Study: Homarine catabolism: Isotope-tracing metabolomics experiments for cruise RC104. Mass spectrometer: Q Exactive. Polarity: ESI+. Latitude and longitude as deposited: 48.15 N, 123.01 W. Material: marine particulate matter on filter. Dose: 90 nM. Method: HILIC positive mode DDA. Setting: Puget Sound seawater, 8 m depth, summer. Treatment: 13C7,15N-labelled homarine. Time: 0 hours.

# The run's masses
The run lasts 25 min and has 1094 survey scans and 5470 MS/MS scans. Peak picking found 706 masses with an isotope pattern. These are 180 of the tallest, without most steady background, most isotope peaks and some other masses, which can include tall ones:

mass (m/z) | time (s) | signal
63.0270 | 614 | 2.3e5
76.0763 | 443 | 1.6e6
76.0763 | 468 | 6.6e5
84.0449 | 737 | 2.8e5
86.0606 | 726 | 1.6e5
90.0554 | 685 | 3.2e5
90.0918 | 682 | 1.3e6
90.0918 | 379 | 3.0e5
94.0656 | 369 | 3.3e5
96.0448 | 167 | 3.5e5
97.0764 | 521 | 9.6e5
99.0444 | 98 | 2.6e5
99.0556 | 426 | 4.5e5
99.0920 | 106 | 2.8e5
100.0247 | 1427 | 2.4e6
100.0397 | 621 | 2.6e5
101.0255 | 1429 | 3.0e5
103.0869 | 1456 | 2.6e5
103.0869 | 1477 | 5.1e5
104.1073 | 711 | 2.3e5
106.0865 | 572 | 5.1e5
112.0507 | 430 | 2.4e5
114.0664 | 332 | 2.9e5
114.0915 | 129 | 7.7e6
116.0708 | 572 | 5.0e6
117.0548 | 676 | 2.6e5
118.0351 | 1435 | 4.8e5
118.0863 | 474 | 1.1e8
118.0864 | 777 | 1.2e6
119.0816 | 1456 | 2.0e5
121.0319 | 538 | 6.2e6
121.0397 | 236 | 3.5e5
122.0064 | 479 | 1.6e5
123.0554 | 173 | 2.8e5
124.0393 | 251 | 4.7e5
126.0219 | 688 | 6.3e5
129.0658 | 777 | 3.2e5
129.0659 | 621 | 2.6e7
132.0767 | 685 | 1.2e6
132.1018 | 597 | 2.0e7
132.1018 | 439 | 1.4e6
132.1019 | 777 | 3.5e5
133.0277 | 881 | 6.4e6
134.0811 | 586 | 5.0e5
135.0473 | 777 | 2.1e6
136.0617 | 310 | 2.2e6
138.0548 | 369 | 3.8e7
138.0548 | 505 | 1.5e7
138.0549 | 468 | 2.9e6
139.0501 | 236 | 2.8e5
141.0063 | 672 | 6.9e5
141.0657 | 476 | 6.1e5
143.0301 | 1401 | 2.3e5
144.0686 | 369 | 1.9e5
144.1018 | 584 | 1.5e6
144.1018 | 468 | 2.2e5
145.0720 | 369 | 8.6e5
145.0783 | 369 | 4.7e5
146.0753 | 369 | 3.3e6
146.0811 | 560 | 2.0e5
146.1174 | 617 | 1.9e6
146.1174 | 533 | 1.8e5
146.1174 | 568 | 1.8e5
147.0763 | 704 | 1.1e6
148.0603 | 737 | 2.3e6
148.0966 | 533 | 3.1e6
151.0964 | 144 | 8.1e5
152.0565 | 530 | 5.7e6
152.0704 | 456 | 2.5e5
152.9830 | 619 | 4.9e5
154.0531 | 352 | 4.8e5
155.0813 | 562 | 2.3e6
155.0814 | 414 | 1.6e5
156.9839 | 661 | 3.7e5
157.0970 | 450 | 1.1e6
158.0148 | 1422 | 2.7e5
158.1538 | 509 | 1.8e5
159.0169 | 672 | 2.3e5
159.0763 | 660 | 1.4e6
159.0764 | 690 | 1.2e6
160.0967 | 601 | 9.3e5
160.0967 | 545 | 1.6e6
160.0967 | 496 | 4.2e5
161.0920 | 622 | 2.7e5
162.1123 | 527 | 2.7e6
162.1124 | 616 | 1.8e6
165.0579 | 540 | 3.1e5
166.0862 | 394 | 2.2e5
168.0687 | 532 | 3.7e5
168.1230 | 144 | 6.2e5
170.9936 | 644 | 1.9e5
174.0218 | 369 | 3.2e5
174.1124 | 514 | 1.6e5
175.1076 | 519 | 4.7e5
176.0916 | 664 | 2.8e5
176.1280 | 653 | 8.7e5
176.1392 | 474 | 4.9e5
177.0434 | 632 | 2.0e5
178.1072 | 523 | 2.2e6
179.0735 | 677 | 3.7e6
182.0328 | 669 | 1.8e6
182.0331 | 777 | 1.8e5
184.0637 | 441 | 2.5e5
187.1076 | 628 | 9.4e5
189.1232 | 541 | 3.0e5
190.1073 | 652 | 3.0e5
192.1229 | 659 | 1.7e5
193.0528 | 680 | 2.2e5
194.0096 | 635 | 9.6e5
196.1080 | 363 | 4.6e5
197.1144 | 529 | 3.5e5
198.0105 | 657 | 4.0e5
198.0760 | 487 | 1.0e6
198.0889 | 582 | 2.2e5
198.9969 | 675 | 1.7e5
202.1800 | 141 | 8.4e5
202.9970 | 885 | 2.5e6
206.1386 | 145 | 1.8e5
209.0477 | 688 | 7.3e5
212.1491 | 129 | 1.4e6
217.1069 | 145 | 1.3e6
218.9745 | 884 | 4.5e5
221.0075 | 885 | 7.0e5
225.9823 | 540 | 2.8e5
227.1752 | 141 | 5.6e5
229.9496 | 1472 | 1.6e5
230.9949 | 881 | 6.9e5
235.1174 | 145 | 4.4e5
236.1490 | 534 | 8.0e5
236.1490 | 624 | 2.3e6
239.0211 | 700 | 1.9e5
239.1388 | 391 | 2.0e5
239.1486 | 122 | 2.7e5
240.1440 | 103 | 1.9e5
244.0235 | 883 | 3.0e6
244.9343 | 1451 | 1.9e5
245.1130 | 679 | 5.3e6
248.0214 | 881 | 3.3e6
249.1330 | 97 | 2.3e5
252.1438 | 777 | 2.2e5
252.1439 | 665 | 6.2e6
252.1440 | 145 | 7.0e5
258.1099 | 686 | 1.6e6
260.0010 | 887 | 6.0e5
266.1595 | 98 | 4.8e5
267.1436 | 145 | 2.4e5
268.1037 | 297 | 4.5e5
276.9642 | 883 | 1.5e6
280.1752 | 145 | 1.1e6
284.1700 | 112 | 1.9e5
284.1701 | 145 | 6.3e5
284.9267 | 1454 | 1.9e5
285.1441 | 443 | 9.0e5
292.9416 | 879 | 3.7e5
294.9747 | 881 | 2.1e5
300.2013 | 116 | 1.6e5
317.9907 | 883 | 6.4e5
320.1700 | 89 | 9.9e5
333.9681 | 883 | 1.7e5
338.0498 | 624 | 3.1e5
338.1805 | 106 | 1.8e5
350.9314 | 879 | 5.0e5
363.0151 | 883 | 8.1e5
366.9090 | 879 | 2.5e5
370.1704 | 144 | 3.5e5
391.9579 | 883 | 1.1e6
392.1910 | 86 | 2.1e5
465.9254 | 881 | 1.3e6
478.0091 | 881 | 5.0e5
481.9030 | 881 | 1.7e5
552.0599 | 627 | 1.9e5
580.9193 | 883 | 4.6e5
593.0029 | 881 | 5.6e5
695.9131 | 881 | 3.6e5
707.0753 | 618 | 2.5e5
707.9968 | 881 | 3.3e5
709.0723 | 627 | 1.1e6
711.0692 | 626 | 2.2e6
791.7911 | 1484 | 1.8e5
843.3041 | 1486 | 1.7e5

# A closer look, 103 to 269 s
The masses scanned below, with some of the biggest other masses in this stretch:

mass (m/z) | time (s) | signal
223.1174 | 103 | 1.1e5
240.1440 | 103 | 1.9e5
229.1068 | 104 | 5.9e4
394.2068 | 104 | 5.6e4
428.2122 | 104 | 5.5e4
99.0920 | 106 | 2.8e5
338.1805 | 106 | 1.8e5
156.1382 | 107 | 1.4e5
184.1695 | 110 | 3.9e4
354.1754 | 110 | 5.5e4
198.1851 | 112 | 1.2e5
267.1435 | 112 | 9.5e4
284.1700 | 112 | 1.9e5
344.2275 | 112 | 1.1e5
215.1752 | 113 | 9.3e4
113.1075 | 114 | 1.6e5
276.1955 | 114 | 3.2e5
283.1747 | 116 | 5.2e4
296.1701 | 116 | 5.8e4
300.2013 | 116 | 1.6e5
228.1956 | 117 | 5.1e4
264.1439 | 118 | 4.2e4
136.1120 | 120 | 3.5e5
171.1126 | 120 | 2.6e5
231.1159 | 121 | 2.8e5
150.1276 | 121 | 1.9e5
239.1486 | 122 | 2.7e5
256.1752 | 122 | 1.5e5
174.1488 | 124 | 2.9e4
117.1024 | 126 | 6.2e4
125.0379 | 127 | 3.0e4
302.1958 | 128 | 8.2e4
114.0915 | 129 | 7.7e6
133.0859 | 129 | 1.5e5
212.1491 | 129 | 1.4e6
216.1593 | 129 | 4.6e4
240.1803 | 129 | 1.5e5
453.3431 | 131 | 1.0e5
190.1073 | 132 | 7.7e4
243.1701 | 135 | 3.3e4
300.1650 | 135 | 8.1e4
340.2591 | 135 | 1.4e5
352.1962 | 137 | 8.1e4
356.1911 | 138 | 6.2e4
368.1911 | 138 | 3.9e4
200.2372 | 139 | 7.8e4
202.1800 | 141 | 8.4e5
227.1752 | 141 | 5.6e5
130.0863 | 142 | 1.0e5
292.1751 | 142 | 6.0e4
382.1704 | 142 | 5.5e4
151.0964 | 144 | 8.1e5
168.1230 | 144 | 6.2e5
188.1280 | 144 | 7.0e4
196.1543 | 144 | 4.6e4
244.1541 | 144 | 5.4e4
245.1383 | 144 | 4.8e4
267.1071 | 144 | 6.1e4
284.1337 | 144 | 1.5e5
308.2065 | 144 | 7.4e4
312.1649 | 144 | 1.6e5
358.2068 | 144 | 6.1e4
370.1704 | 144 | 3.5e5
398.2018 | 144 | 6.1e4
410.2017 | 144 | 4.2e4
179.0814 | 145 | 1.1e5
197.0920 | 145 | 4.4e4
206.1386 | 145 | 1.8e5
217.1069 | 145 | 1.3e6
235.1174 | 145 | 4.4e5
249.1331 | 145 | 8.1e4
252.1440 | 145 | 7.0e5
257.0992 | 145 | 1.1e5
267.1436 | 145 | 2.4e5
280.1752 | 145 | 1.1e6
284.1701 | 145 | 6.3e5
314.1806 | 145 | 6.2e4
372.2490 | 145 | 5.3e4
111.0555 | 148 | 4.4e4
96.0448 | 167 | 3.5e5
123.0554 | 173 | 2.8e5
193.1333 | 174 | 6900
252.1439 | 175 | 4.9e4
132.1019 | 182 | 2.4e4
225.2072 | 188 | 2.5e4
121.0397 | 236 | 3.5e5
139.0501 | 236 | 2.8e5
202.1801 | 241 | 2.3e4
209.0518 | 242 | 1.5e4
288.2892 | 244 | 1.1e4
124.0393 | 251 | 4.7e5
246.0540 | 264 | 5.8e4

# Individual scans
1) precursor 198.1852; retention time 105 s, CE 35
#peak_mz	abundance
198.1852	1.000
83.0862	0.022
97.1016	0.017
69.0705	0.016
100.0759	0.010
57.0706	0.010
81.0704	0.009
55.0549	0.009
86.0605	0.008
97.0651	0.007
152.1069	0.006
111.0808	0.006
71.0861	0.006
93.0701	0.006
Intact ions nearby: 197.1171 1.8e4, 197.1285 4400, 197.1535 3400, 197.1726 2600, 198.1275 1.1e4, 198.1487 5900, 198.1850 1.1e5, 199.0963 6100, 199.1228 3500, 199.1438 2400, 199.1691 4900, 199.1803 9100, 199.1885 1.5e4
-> Ion formula C12H24NO+; adduct and structure open. Class: Piperidines.
Peak formulas, by exact mass:
  55.0549 C4H7+ loss of C8H17NO
  57.0706 C4H9+ loss of C8H15NO
  69.0705 C5H9+ loss of C7H15NO
  71.0861 C5H11+ loss of C7H13NO
  81.0704 C6H9+ loss of C6H15NO
  83.0862 C6H11+ loss of C6H13NO
  86.0605 C4H8NO+ loss of C8H16
  93.0701 C7H9+
  97.0651 C6H9O+ loss of C6H15N
  97.1016 C7H13+ loss of C5H11NO
  100.0759 C5H10NO+ loss of C7H14
  111.0808 C7H11O+ loss of C5H13N
  198.1852 precursor
Structure candidates, most likely first:
  Azacyclotridecan-2-one, O=C1CCCCCCCCCCCN1 as [M+H]+: 6%
  12-Aminododecanoic acid, NCCCCCCCCCCCC(=O)O as [M+H-H2O]+: 4%
  none of these: 90%

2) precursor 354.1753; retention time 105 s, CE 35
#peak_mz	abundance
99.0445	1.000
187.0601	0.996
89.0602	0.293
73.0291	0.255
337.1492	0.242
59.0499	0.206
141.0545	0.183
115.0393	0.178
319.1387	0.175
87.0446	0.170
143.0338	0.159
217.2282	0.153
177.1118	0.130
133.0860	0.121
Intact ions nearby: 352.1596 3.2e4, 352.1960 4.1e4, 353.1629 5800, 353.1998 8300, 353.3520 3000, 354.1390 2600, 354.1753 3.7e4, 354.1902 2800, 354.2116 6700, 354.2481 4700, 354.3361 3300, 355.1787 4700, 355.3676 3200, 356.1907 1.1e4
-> Likely formula C14H24O9 ([M+NH4]+, ion C14H28NO9+).
Peak formulas, by exact mass:
  59.0499 C3H7O+
  73.0291 C3H5O2+
  87.0446 C4H7O2+
  89.0602 C4H9O2+
  99.0445 C5H7O2+
  115.0393 C5H7O3+
  133.0860 C6H13O3+
  141.0545 C7H9O3+
  143.0338 C6H7O4+
  177.1118 C8H17O4+ loss of C6H11NO5
  187.0601 C8H11O5+
  319.1387 C14H23O8+ loss of H2O + NH3
  337.1492 C14H25O9+ loss of NH3

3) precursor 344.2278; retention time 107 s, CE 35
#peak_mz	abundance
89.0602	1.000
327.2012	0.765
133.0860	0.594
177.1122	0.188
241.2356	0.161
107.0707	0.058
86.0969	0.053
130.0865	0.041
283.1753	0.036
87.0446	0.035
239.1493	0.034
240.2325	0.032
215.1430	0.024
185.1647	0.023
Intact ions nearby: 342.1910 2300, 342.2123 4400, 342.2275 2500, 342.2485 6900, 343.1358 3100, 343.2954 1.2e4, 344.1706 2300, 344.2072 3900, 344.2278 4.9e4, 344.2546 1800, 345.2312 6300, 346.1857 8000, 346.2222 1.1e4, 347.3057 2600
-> [M+NH4]+ of C14H30O8: heptaethylene glycol, OCCOCCOCCOCCOCCOCCOCCO. Class: Organooxygen compounds.
Peak formulas, by exact mass:
  89.0602 C4H9O2+
  107.0707 C4H11O3+
  133.0860 C6H13O3+
  177.1122 C8H17O4+
  327.2012 C14H31O8+ loss of NH3
Structure candidates for C14H30O8 [M+NH4]+, most likely first:
  heptaethylene glycol, OCCOCCOCCOCCOCCOCCOCCO: 94%
  none of these: 6%

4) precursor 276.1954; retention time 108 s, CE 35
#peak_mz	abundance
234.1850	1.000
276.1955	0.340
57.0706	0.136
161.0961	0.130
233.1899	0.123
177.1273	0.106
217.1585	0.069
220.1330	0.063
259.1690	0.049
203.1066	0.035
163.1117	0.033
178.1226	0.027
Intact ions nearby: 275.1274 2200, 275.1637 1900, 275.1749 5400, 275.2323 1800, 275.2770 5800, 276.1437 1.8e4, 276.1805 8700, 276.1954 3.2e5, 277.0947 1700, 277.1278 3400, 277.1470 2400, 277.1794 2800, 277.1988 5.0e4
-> Ion formula C17H26NO2+; adduct and structure open.
Peak formulas, by exact mass:
  57.0706 C4H9+
  161.0961 C11H13O+ loss of C6H13NO
  177.1273 C12H17O+ loss of C5H9NO
  217.1585 C15H21O+ loss of C2H5NO
  220.1330 C13H18NO2+ loss of C4H8
  233.1899 C16H25O+ loss of HNCO
  234.1850 C15H24NO+ loss of C2H2O
  259.1690 C17H23O2+ loss of NH3
  276.1955 precursor
Structure candidates for C17H25NO2 [M+H]+, most likely first:
  CC(C)(C)c1cc(C2CC(=O)N2)cc(C(C)(C)C)c1O (in silico): 10%
  3-(3,5-ditert-butyl-2-hydroxyphenyl)prop-2-enamide, CC(C)(C)c1cc(C=CC(N)=O)c(O)c(C(C)(C)C)c1: 3%
  none of these: 87%

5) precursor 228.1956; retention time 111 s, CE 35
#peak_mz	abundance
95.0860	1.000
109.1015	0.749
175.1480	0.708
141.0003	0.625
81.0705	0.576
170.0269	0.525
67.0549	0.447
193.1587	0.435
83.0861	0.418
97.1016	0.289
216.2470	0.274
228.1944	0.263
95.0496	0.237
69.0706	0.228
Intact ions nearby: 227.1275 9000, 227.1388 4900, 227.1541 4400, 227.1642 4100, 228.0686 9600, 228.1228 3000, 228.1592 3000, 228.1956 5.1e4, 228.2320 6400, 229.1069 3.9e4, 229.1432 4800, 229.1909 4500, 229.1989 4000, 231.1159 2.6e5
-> Ion formula C13H26NO2+; adduct and structure open.
Peak formulas, by exact mass:
  67.0549 C5H7+ loss of C8H19NO2
  69.0706 C5H9+ loss of C8H17NO2
  81.0705 C6H9+ loss of C7H17NO2
  83.0861 C6H11+ loss of C7H15NO2
  95.0496 C6H7O+
  95.0860 C7H11+ loss of C6H15NO2
  97.1016 C7H13+ loss of C6H13NO2
  109.1015 C8H13+ loss of C5H13NO2
  175.1480 C13H19+ loss of 2 H2O + NH3
  193.1587 C13H21O+ loss of H2O + NH3
  228.1944 precursor

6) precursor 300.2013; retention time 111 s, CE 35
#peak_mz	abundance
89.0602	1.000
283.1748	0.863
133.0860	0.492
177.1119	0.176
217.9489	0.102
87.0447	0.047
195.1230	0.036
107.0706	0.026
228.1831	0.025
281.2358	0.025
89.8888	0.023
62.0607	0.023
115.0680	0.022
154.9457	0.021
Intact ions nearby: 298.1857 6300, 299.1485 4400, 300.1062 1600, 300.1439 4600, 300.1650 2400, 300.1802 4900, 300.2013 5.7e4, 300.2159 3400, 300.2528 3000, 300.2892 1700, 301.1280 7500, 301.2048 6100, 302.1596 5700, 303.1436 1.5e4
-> [M+NH4]+ of C12H26O7: Hexaethylene glycol, OCCOCCOCCOCCOCCOCCO. Class: Organooxygen compounds.
Peak formulas, by exact mass:
  87.0447 C4H7O2+
  89.0602 C4H9O2+
  133.0860 C6H13O3+
Structure candidates for C12H26O7 [M+NH4]+, most likely first:
  Hexaethylene glycol, OCCOCCOCCOCCOCCOCCO: 93%
  none of these: 7%

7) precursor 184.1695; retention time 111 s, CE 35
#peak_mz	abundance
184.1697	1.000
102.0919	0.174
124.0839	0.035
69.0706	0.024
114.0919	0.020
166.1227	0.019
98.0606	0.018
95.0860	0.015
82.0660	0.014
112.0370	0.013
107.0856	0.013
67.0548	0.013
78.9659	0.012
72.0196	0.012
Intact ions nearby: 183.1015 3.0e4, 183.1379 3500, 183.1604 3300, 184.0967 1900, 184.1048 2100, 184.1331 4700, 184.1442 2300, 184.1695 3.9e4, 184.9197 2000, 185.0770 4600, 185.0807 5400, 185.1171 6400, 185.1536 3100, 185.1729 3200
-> Ion formula C11H22NO+; adduct and structure open.
Peak formulas, by exact mass:
  67.0548 C5H7+ loss of C6H15NO
  69.0706 C5H9+ loss of C6H13NO
  82.0660 C5H8N+ loss of C6H14O
  95.0860 C7H11+ loss of C4H11NO
  98.0606 C5H8NO+ loss of C6H14
  102.0919 C5H12NO+ loss of C6H10
  107.0856 C8H11+
  114.0919 C6H12NO+ loss of C5H10
  184.1697 precursor

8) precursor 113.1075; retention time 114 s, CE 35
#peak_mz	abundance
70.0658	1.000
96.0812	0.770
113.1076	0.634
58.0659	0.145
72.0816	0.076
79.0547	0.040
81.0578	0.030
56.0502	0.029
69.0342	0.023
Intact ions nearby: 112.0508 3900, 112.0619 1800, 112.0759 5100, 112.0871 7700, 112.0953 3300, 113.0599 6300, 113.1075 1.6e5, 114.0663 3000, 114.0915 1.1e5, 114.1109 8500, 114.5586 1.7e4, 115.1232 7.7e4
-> Likely formula C6H12N2 ([M+H]+, ion C6H13N2+).
Peak formulas, by exact mass:
  58.0659 C3H8N+ loss of C3H5N
  70.0658 C4H8N+ loss of C2H5N
  72.0816 C4H10N+ loss of C2H3N
  96.0812 C6H10N+ loss of NH3
  113.1076 precursor

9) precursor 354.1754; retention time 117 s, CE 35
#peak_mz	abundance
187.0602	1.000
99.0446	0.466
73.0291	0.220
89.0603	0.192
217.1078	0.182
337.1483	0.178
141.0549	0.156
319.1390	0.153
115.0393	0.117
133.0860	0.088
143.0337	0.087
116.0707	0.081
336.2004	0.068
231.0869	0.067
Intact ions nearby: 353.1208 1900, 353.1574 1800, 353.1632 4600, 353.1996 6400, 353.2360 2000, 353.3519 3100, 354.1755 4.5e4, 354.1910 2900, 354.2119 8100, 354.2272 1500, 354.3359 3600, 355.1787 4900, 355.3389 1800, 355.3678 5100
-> Likely formula C14H24O9 ([M+NH4]+, ion C14H28NO9+).
Peak formulas, by exact mass:
  73.0291 C3H5O2+
  89.0603 C4H9O2+
  99.0446 C5H7O2+
  115.0393 C5H7O3+
  133.0860 C6H13O3+
  141.0549 C7H9O3+
  143.0337 C6H7O4+
  187.0602 C8H11O5+
  217.1078 C10H17O5+ loss of C4H11NO4
  319.1390 C14H23O8+ loss of H2O + NH3

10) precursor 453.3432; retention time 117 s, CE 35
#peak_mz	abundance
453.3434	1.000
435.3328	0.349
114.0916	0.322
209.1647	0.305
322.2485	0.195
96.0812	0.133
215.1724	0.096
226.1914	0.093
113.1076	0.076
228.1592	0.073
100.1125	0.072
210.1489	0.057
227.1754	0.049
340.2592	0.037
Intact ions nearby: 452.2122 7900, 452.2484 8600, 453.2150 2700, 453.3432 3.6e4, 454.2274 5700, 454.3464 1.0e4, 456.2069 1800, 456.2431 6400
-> Ion formula C24H45N4O4+; adduct and structure open. Class: Lactams.
Peak formulas, by exact mass:
  96.0812 C6H10N+
  100.1125 C6H14N+
  113.1076 C6H13N2+
  114.0916 C6H12NO+
  209.1647 C12H21N2O+
  210.1489 C12H20NO2+
  226.1914 C12H24N3O+
  227.1754 C12H23N2O2+
  228.1592 C12H22NO3+
  435.3328 C24H43N4O3+ loss of H2O
  453.3434 precursor

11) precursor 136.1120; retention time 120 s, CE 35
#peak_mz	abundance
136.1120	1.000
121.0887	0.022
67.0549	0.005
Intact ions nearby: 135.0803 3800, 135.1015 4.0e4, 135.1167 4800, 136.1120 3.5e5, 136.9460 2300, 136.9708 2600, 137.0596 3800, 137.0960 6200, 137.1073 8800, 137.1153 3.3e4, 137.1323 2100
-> Ion formula C9H14N+; adduct and structure open.
Peak formulas, by exact mass:
  67.0549 C5H7+ loss of C4H7N
  121.0887 C8H11N+•
  136.1120 precursor

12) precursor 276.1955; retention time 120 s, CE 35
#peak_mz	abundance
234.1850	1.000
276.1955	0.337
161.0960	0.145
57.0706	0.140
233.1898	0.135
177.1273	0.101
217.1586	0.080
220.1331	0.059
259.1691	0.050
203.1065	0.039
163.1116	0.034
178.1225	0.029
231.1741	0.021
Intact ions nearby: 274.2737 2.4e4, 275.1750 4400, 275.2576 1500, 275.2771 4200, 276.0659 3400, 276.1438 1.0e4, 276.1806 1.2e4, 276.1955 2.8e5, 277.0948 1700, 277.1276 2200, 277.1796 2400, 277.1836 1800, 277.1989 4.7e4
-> Ion formula C17H26NO2+; adduct and structure open.
Peak formulas, by exact mass:
  57.0706 C4H9+
  161.0960 C11H13O+ loss of C6H13NO
  177.1273 C12H17O+ loss of C5H9NO
  217.1586 C15H21O+ loss of C2H5NO
  220.1331 C13H18NO2+ loss of C4H8
  233.1898 C16H25O+ loss of HNCO
  234.1850 C15H24NO+ loss of C2H2O
  259.1691 C17H23O2+ loss of NH3
  276.1955 precursor
Structure candidates for C17H25NO2 [M+H]+, most likely first:
  CC(C)(C)c1cc(C2CC(=O)N2)cc(C(C)(C)C)c1O (in silico): 10%
  3-(3,5-ditert-butyl-2-hydroxyphenyl)prop-2-enamide, CC(C)(C)c1cc(C=CC(N)=O)c(O)c(C(C)(C)C)c1: 3%
  none of these: 87%

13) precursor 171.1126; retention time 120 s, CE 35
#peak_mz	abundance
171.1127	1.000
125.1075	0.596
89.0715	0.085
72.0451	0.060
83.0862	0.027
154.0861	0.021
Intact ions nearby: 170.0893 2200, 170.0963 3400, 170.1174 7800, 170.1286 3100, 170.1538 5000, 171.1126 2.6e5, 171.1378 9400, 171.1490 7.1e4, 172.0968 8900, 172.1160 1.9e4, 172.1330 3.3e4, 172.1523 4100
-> Likely formula C8H14N2O2 ([M+H]+, ion C8H15N2O2+). Class: Carboxylic acids and derivatives.
Peak formulas, by exact mass:
  72.0451 C3H6NO+ loss of C5H9NO
  83.0862 C6H11+ loss of C2H4N2O2
  89.0715 C3H9N2O+ loss of C5H6O
  125.1075 C7H13N2+ loss of CH2O2
  171.1127 precursor

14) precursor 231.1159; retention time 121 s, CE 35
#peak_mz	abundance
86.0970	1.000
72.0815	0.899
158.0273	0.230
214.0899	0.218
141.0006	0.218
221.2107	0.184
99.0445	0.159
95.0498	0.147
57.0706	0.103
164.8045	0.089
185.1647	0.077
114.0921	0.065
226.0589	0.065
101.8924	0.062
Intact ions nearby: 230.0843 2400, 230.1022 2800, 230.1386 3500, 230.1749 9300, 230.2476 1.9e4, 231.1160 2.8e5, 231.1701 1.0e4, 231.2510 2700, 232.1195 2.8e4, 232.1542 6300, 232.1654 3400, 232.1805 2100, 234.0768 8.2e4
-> Ion formula C10H19N2O2S+; adduct and structure open.
Peak formulas, by exact mass:
  57.0706 C4H9+ loss of C6H10N2O2S
  72.0815 C4H10N+ loss of C6H9NO2S
  86.0970 C5H12N+ loss of C5H7NO2S
  95.0498 C6H7O+ loss of C4H12N2OS
  99.0445 C5H7O2+ loss of C5H12N2S
  114.0921 C6H12NO+ loss of C4H7NOS
  158.0273 C6H8NO2S+ loss of C4H11N
  214.0899 C10H16NO2S+ loss of NH3

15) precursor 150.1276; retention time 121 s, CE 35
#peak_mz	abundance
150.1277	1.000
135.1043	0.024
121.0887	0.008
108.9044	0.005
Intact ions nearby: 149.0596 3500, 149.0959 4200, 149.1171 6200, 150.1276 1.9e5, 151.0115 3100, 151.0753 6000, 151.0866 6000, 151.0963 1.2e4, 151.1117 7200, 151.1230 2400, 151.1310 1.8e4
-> Ion formula C10H16N+; adduct and structure open.
Peak formulas, by exact mass:
  121.0887 C8H11N+•
  135.1043 C9H13N+•
  150.1277 precursor

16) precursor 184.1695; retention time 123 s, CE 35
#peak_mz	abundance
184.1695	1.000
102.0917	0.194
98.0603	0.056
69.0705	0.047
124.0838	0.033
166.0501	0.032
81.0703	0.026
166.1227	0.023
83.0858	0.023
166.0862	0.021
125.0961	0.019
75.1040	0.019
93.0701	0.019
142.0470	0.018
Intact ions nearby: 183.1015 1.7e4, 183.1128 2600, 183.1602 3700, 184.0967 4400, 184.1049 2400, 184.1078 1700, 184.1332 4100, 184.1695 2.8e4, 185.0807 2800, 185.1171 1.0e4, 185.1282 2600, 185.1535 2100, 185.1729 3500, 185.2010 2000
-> Ion formula C11H22NO+; adduct and structure open.
Peak formulas, by exact mass:
  69.0705 C5H9+ loss of C6H13NO
  81.0703 C6H9+ loss of C5H13NO
  83.0858 C6H11+ loss of C5H11NO
  93.0701 C7H9+
  98.0603 C5H8NO+ loss of C6H14
  102.0917 C5H12NO+ loss of C6H10
  125.0961 C8H13O+ loss of C3H9N
  184.1695 precursor
Structure candidates for C11H21NO [M+H]+, most likely first:
  N-(cyclopentylmethyl)pentanamide, CCCCC(=O)NCC1CCCC1: 9%
  N-(3-cyclohexylpropyl)acetamide, CC(=O)NCCCC1CCCCC1 (in silico): 3%
  none of these: 88%

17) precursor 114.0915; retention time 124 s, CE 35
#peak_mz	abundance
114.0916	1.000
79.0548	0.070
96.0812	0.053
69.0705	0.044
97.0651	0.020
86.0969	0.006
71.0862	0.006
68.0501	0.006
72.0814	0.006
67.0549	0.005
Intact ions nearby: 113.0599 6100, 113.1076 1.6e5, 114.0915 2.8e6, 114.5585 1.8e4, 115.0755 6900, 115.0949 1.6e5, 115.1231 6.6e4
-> Caprolactam, C6H11NO, [M+H]+, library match (level 2). SMILES O=C1CCCCCN1.
Peak formulas, by exact mass:
  67.0549 C5H7+ loss of CH5NO
  68.0501 C4H6N+ loss of C2H6O
  69.0705 C5H9+ loss of CH3NO
  71.0862 C5H11+ loss of HNCO
  72.0814 C4H10N+ loss of C2H2O
  79.0548 C6H7+ loss of H2O + NH3
  86.0969 C5H12N+ loss of CO
  96.0812 C6H10N+ loss of H2O
  97.0651 C6H9O+ loss of NH3
  114.0916 precursor

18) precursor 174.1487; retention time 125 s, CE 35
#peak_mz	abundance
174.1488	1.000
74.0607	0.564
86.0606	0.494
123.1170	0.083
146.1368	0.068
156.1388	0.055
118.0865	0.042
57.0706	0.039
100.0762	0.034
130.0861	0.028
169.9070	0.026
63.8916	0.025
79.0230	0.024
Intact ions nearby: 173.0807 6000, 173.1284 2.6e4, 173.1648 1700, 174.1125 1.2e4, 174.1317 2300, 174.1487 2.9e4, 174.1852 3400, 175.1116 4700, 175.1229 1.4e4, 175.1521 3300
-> Likely formula C9H19NO2 ([M+H]+, ion C9H20NO2+).
Peak formulas, by exact mass:
  57.0706 C4H9+ loss of C5H11NO2
  74.0607 C3H8NO+ loss of C6H12O
  86.0606 C4H8NO+ loss of C5H12O
  100.0762 C5H10NO+ loss of C4H10O
  118.0865 C5H12NO2+ loss of C4H8
  130.0861 C6H12NO2+ loss of C3H8
  156.1388 C9H18NO+ loss of H2O
  174.1488 precursor
Structure candidates for C9H19NO2 [M+H]+, most likely first:
  CC1(C)CC(O)CC(C)(C)N1O: 31%
  2-(3-methylpentan-2-ylamino)propanoic acid, CCC(C)C(C)NC(C)C(=O)O: 5%
  none of these: 64%

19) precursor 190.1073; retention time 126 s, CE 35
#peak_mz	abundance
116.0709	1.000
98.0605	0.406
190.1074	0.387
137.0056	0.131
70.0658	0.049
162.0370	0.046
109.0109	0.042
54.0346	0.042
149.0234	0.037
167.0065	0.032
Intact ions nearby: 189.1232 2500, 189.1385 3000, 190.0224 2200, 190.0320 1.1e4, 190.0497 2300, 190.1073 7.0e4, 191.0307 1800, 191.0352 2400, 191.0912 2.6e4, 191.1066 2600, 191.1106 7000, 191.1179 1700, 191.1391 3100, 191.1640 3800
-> Ion formula C8H16NO4+; adduct and structure open. Class: Carboxylic acids and derivatives.
Peak formulas, by exact mass:
  54.0346 C3H4N+ loss of C5H12O4
  70.0658 C4H8N+ loss of C4H8O4
  98.0605 C5H8NO+ loss of C3H8O3
  116.0709 C5H10NO2+ loss of C3H6O2
  190.1074 precursor

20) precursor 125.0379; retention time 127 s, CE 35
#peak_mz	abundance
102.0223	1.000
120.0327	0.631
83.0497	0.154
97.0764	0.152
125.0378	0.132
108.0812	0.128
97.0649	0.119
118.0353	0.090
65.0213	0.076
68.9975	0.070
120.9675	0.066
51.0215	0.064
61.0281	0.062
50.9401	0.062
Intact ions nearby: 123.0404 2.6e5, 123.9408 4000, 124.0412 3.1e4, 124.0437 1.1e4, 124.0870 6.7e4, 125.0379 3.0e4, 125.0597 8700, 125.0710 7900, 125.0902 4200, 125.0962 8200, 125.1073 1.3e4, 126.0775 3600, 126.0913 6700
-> Fragments with one fitting formula: 61.0281 C2H5O2+. No confident formula. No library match. The spectrum may be mixed.

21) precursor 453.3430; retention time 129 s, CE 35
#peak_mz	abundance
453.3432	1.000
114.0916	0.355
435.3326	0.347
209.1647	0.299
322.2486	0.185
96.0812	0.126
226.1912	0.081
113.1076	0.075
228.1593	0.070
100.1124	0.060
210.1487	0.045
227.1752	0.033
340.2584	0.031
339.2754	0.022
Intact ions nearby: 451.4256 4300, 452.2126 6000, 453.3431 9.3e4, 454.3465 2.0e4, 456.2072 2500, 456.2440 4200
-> Ion formula C24H45N4O4+; adduct and structure open. Class: Lactams.
Peak formulas, by exact mass:
  96.0812 C6H10N+
  100.1124 C6H14N+
  113.1076 C6H13N2+
  114.0916 C6H12NO+
  209.1647 C12H21N2O+
  210.1487 C12H20NO2+
  226.1912 C12H24N3O+
  227.1752 C12H23N2O2+
  228.1593 C12H22NO3+
  339.2754 C18H35N4O2+ loss of C6H10O2
  453.3432 precursor

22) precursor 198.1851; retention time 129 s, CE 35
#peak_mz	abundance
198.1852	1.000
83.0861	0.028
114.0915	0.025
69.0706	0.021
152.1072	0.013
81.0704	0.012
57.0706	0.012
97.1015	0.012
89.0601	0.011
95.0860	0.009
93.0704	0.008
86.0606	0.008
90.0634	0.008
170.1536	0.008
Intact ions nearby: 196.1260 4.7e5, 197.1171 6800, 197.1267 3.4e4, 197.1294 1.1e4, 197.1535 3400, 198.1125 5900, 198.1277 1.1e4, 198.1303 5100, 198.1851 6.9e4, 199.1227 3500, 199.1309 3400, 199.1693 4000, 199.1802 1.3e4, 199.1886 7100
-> Ion formula C12H24NO+; adduct and structure open. Class: Piperidines.
Peak formulas, by exact mass:
  57.0706 C4H9+ loss of C8H15NO
  69.0706 C5H9+ loss of C7H15NO
  81.0704 C6H9+ loss of C6H15NO
  83.0861 C6H11+ loss of C6H13NO
  86.0606 C4H8NO+ loss of C8H16
  93.0704 C7H9+
  95.0860 C7H11+ loss of C5H13NO
  97.1015 C7H13+ loss of C5H11NO
  114.0915 C6H12NO+ loss of C6H12
  170.1536 C10H20NO+ loss of C2H4
  198.1852 precursor

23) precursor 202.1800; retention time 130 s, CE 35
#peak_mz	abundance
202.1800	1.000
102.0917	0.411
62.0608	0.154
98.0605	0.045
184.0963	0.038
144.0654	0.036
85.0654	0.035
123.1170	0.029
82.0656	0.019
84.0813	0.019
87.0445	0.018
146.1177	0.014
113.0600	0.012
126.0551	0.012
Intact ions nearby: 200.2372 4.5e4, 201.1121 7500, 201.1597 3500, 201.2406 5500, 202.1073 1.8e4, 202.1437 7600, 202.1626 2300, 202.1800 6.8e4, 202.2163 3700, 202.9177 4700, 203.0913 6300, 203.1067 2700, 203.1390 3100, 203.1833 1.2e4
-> Neutral formula C11H23NO2 ([M+H]+); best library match 4-Hydroxy-1-(2-hydroxyethyl)-2,2,6,6-tetramethylpiperidine, SMILES CC1(C)CC(O)CC(C)(C)N1CCO.
Peak formulas, by exact mass:
  62.0608 C2H8NO+ loss of C9H16O
  84.0813 C5H10N+ tetrahydropyridinium (piperidine type)
  85.0654 C5H9O+ loss of C6H15NO
  102.0917 C5H12NO+ loss of C6H12O
  123.1170 C9H15+
  146.1177 C7H16NO2+ loss of C4H8
  202.1800 precursor

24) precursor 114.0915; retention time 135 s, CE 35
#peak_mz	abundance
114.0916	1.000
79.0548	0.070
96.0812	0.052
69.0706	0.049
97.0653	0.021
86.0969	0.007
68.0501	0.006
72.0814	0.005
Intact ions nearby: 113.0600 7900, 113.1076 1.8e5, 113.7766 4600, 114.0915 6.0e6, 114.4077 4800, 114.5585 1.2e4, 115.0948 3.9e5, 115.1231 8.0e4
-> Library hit: Caprolactam; C6H11NO; [M+H]+; N1CCCCCC1=O. The isomer Cyclohexanone oxime (ON=C1CCCCC1) fits about as well.
Peak formulas, by exact mass:
  68.0501 C4H6N+ loss of C2H6O
  69.0706 C5H9+ loss of CH3NO
  72.0814 C4H10N+ loss of C2H2O
  79.0548 C6H7+ loss of H2O + NH3
  86.0969 C5H12N+ loss of CO
  96.0812 C6H10N+ loss of H2O
  97.0653 C6H9O+ loss of NH3
  114.0916 precursor

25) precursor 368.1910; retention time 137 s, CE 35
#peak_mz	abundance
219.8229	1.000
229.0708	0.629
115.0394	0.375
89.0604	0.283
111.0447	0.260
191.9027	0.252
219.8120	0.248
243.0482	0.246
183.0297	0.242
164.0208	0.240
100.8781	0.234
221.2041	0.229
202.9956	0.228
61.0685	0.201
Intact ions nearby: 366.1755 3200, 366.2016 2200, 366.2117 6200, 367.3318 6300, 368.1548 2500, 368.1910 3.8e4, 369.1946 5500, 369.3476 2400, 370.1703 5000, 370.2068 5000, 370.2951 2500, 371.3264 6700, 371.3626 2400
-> Fragments with one fitting formula: 115.0394 C5H7O3+, 111.0447 C6H7O2+, 89.0604 C4H9O2+. Possible markers: 89.0604 (polyethylene glycol unit). No confident formula. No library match.

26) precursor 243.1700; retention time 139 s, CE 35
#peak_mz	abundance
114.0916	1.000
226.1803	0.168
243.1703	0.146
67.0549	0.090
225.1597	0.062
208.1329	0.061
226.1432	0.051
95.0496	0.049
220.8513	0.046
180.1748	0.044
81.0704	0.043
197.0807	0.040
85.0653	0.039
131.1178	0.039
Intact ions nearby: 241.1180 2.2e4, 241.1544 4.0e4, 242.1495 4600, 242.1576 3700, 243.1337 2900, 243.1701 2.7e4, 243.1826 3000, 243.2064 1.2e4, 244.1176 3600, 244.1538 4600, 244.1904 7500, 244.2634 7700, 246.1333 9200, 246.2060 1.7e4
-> Ion formula C12H23N2O3+; adduct and structure open.
Peak formulas, by exact mass:
  67.0549 C5H7+ loss of C7H16N2O3
  81.0704 C6H9+ loss of C6H14N2O3
  95.0496 C6H7O+ loss of C6H16N2O2
  114.0916 C6H12NO+ loss of C6H11NO2
  208.1329 C12H18NO2+ loss of H2O + NH3
  225.1597 C12H21N2O2+ loss of H2O
  243.1703 precursor

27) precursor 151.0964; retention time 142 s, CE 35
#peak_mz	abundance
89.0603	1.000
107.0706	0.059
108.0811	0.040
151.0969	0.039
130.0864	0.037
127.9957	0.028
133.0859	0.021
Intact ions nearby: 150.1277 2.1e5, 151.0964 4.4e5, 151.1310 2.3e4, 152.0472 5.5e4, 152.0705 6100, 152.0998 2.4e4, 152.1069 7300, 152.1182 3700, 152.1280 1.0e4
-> Ion formula C6H15O4+; adduct and structure open. Class: Organooxygen compounds.
Peak formulas, by exact mass:
  89.0603 C4H9O2+ loss of C2H6O2
  107.0706 C4H11O3+ loss of C2H4O
  151.0969 precursor

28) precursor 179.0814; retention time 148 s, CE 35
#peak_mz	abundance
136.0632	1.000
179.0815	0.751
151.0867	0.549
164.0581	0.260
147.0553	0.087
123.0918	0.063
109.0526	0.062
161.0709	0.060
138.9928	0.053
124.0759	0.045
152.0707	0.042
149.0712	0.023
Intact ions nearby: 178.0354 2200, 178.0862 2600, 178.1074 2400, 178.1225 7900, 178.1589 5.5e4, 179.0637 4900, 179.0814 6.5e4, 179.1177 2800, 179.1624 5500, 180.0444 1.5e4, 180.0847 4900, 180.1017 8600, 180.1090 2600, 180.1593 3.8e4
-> Ion formula C9H11N2O2+; adduct and structure open.
Peak formulas, by exact mass:
  123.0918 C7H11N2+ loss of C2O2
  124.0759 C7H10NO+ loss of C2HNO
  136.0632 C7H8N2O+•
  147.0553 C8H7N2O+ loss of CH4O
  151.0867 C8H11N2O+ loss of CO
  152.0707 C8H10NO2+ loss of HCN
  161.0709 C9H9N2O+ loss of H2O
  164.0581 C8H8N2O2+•
  179.0815 precursor

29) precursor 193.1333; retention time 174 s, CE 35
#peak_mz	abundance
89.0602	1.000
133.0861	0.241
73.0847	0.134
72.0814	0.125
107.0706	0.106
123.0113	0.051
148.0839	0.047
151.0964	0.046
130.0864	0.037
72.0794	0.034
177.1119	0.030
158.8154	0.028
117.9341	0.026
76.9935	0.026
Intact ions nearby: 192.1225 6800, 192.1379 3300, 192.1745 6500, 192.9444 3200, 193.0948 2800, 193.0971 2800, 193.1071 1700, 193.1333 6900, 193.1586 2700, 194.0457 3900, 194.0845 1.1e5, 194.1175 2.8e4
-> Best ion formula, uncertain: C11H17N2O+. This ion alone may not settle the call. Much of the strong signal is not assigned to this ion. The spectrum may be mixed.

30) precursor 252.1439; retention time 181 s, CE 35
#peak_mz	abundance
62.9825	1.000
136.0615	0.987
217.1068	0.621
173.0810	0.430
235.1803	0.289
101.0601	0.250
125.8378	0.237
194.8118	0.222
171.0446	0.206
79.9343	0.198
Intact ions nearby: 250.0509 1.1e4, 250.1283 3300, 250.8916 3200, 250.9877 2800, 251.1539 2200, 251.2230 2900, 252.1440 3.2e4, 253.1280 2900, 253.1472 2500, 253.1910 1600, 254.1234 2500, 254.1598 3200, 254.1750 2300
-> Ion formula C10H22NO6+; adduct and structure open. Class: Fatty Acyls. This scan alone may not settle the call.
Peak formulas, by exact mass:
  101.0601 C5H9O2+ loss of C5H13NO4
  173.0810 C8H13O4+
  217.1068 C10H17O5+ loss of H2O + NH3

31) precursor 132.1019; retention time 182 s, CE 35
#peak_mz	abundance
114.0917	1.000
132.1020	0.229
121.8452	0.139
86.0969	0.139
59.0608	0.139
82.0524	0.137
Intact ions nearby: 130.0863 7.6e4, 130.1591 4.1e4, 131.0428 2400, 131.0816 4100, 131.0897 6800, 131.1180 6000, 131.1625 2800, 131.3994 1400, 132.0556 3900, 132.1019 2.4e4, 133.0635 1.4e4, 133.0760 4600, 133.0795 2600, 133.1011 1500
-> Likely formula C6H13NO2 ([M+H]+, ion C6H14NO2+).
Peak formulas, by exact mass:
  86.0969 C5H12N+ loss of CH2O2
  114.0917 C6H12NO+ loss of H2O
  132.1020 precursor
Structure candidates, most likely first:
  4-(2-Hydroxyethyl)morpholine, OCCN1CCOCC1 as [M+H]+: 36%
  Caprolactone, O=C1CCCCCO1 as [M+NH4]+: 10%
  5-Hexanolide, CC1CCCC(=O)O1 as [M+NH4]+: 5%
  none of these: 49%

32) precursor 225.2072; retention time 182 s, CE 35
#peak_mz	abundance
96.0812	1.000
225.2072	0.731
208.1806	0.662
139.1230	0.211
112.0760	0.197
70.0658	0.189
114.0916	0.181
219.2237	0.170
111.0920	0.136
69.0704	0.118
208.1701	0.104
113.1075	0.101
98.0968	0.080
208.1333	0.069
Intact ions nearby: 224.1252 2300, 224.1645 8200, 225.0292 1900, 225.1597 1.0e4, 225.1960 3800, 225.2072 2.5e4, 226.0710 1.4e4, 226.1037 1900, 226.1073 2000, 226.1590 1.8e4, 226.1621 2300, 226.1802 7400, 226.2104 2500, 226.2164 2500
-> Likely formula C12H24N4 ([M+H]+, ion C12H25N4+).
Peak formulas, by exact mass:
  69.0704 C5H9+ loss of C7H16N4
  70.0658 C4H8N+ loss of C8H17N3
  96.0812 C6H10N+ loss of C6H15N3
  98.0968 C6H12N+ loss of C6H13N3
  111.0920 C6H11N2+ loss of C6H14N2
  113.1075 C6H13N2+ loss of C6H12N2
  139.1230 C8H15N2+ loss of C4H10N2
  208.1806 C12H22N3+ loss of NH3
  225.2072 precursor
Structure candidates for C12H24N4 [M+H]+, most likely first:
  CC1CC2NC(C)NC3NC(C)CC(N1)C23: 13%
  5,12-dimethyl-1,4,8,11-tetrazacyclotetradeca-4,11-diene, CC1=NCCNCCC(C)=NCCNCC1: 10%
  CC1CC2NC(C)CC3NC(C)CC(N1)N32: 4%
  none of these: 73%

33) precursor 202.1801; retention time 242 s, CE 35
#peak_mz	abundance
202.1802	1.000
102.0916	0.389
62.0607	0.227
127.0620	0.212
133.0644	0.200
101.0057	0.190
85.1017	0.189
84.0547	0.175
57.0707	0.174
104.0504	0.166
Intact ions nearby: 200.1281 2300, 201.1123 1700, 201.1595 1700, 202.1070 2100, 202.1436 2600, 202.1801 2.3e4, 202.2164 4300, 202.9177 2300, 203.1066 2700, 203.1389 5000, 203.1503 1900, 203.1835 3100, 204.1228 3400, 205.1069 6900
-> Ion formula C11H24NO2+; adduct and structure open.
Peak formulas, by exact mass:
  57.0707 C4H9+ loss of C7H15NO2
  62.0607 C2H8NO+ loss of C9H16O
  85.1017 C6H13+ loss of C5H11NO2
  102.0916 C5H12NO+ loss of C6H12O
  202.1802 precursor
Structure candidates for C11H23NO2 [M+H]+, most likely first:
  4-Hydroxy-1-(2-hydroxyethyl)-2,2,6,6-tetramethylpiperidine, CC1(C)CC(O)CC(C)(C)N1CCO: 20%
  none of these: 80%

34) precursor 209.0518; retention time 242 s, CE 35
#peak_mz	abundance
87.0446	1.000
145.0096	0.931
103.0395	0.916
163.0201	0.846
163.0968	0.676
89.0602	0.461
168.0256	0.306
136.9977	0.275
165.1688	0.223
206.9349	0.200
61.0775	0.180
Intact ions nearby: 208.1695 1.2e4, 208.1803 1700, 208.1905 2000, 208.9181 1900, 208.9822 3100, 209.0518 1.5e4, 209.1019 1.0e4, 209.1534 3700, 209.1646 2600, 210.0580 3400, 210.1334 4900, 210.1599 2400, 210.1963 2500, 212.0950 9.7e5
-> Fragments with one fitting formula: 103.0395 C4H7O3+, 89.0602 C4H9O2+, 87.0446 C4H7O2+. Possible markers: 89.0602 (polyethylene glycol unit). No confident formula. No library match. The spectrum may be mixed.

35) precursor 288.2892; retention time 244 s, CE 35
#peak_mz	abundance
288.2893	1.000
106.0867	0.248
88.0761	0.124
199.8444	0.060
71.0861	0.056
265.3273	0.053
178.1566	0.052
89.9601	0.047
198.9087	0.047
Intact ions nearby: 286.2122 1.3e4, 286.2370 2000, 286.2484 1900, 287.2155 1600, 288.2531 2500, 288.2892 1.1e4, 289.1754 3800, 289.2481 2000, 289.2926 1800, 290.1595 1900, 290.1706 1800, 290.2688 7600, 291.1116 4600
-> Ranked ion formulas (unconfirmed): C17H38NO2+ 0.64. Under C17H38NO2+: assigned product ions: 106.0867 C4H12NO2+, 88.0761 C4H10NO+, 71.0861 C5H11+. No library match.

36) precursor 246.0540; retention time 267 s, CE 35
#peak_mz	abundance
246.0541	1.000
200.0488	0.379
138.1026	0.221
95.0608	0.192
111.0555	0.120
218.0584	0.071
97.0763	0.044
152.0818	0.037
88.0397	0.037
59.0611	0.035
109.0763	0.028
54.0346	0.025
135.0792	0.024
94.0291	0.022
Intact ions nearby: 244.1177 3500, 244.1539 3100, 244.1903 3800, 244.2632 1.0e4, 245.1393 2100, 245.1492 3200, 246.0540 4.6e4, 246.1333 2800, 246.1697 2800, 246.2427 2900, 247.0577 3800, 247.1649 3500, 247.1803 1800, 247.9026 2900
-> C8H12N3O4S+ fits the precursor's mass; [M+H]+ of C8H11N3O4S. Structure not assigned.
Peak formulas, by exact mass:
  54.0346 C3H4N+ loss of C5H8N2O4S
  59.0611 C2H7N2+ loss of C6H5NO4S
  88.0397 C3H6NO2+ loss of C5H6N2O2S
  94.0291 C5H4NO+ loss of C3H8N2O3S
  95.0608 C5H7N2+ loss of C3H5NO4S
  97.0763 C5H9N2+ loss of C3H3NO4S
  109.0763 C6H9N2+ loss of C2H3NO4S
  111.0555 C5H7N2O+ loss of C3H5NO3S
  138.1026 C7H12N3+ loss of CO4S
  152.0818 C7H10N3O+ loss of CH2O3S
  200.0488 C7H10N3O2S+ loss of CH2O2
  246.0541 precursor

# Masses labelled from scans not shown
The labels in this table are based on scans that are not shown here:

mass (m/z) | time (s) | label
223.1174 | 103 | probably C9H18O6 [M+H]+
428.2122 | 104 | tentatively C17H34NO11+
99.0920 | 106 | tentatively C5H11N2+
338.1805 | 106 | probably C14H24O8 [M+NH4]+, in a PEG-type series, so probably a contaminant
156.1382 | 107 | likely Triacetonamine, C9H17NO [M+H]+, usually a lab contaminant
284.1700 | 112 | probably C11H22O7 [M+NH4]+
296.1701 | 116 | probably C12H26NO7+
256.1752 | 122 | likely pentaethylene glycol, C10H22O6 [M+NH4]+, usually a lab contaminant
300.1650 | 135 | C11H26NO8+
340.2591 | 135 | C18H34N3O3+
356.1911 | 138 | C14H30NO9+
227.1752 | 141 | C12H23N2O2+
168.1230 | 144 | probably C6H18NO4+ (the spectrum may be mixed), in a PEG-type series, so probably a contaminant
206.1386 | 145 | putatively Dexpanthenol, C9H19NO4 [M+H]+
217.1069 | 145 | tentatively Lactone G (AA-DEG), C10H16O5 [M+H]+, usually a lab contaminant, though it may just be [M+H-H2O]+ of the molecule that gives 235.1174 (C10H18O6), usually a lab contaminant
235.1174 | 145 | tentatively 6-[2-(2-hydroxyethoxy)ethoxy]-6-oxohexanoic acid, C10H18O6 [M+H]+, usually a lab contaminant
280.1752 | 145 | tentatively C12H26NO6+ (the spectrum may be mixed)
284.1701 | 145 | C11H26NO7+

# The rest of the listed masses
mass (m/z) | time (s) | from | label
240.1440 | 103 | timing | probably [M+NH4]+ of the molecule that gives 223.1174 (C9H18O6)
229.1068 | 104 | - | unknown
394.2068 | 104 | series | probably a PEG-type polymer or detergent, one of a series with steps of C2H4O
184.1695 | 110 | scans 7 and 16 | C11H22NO+
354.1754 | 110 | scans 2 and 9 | probably C14H24O9 [M+NH4]+
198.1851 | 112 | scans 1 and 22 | C12H24NO+
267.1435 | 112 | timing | probably [M+H]+ of the molecule that gives 284.1700 (C11H22O7)
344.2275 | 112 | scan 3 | heptaethylene glycol, C14H30O8 [M+NH4]+, usually a lab contaminant
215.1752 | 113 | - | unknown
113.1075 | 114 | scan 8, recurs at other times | probably C6H12N2 [M+H]+ (perhaps background, or a peak's tail)
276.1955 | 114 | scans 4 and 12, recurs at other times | C17H26NO2+ (perhaps background, or a peak's tail)
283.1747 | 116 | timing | probably [M+H]+ of the molecule that gives 300.2013 (Hexaethylene glycol), usually a lab contaminant
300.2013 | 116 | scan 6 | Hexaethylene glycol, C12H26O7 [M+NH4]+, usually a lab contaminant
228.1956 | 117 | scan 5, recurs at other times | C13H26NO2+ (perhaps background, or a peak's tail)
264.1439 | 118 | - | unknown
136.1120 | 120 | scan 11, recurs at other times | C9H14N+ (perhaps background, or a peak's tail)
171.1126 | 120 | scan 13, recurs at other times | probably C8H14N2O2 [M+H]+ (perhaps background, or a peak's tail)
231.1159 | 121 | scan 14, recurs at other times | C10H19N2O2S+ (perhaps background, or a peak's tail)
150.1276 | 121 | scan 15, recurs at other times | C10H16N+ (perhaps background, or a peak's tail)
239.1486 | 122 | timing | probably [M+H]+ of the molecule that gives 256.1752 (likely pentaethylene glycol), usually a lab contaminant
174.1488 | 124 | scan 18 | probably C9H19NO2 [M+H]+
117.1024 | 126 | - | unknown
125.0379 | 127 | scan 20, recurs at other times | unknown (perhaps background, or a peak's tail)
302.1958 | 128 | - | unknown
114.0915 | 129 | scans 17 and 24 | putatively Caprolactam, C6H11NO [M+H]+, usually a lab contaminant
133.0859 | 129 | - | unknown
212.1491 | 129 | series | probably a PEG-type polymer or detergent, one of a series with steps of C2H4O
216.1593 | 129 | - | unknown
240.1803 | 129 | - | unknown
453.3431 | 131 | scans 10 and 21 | C24H45N4O4+
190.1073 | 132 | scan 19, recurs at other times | C8H16NO4+ (perhaps background, or a peak's tail)
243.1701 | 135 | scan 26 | C12H23N2O3+
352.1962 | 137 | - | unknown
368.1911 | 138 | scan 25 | unknown
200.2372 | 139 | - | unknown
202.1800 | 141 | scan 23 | putatively 4-Hydroxy-1-(2-hydroxyethyl)-2,2,6,6-tetramethylpiperidine, C11H23NO2 [M+H]+, usually a lab contaminant
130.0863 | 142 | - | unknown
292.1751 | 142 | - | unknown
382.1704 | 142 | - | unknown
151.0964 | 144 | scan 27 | C6H15O4+
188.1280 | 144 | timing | probably [M+H-H2O]+ of the molecule that gives 206.1386 (putatively Dexpanthenol)
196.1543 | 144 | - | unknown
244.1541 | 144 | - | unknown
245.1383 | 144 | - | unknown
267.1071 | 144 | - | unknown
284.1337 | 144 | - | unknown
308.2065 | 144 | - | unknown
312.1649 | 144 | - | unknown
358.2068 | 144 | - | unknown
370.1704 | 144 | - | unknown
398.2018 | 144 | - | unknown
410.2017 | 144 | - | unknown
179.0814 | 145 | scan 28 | C9H11N2O2+
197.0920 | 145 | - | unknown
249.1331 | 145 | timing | probably [M+H-H2O]+ of the molecule that gives 284.1701 (C11H22O7)
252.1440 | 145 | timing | probably [M+NH4]+ of the molecule that gives 235.1174 (C10H18O6), usually a lab contaminant
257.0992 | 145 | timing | probably [M+Na]+ of the molecule that gives 235.1174 (C10H18O6), usually a lab contaminant
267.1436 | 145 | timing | probably [M+H]+ of the molecule that gives 284.1701 (C11H22O7)
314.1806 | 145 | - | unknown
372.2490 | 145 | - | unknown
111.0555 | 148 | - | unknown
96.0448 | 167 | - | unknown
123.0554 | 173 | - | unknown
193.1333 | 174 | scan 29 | tentatively C11H17N2O+ (the spectrum may be mixed)
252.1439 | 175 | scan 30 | probably C10H22NO6+
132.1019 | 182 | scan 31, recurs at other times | probably C6H13NO2 [M+H]+ (perhaps background, or a peak's tail)
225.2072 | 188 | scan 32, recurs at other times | probably C12H24N4 [M+H]+ (perhaps background, or a peak's tail)
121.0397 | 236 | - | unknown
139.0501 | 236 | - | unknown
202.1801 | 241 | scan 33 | C11H24NO2+
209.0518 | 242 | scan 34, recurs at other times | unknown (perhaps background, or a peak's tail)
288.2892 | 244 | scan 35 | unknown
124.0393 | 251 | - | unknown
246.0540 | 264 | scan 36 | probably C8H11N3O4S [M+H]+

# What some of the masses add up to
- At 103 s, 2 masses probably come from one molecule, C9H18O6: 223.1174 [M+H]+ and 240.1440 [M+NH4]+.
- At 112 s, 2 masses probably come from one molecule, C11H22O7: 284.1700 [M+NH4]+ and 267.1435 [M+H]+.
- At 116 s, 2 masses probably come from one molecule, Hexaethylene glycol (C12H26O7), usually a lab contaminant: 300.2013 [M+NH4]+ and 283.1747 [M+H]+.
- At 122 s, 2 masses probably come from one molecule, likely pentaethylene glycol (C10H22O6), usually a lab contaminant: 256.1752 [M+NH4]+ and 239.1486 [M+H]+.
- At 145 s, 2 masses probably come from one molecule, putatively Dexpanthenol (C9H19NO4): 206.1386 [M+H]+ and 188.1280 [M+H-H2O]+.
- At 145 s, 3 masses probably come from one molecule, tentatively 6-[2-(2-hydroxyethoxy)ethoxy]-6-oxohexanoic acid (C10H18O6), usually a lab contaminant: 235.1174 [M+H]+, 257.0992 [M+Na]+ and 252.1440 [M+NH4]+.
- At 145 s, 3 masses probably come from one molecule, C11H22O7: 284.1701 [M+NH4]+, 267.1436 [M+H]+ and 249.1331 [M+H-H2O]+.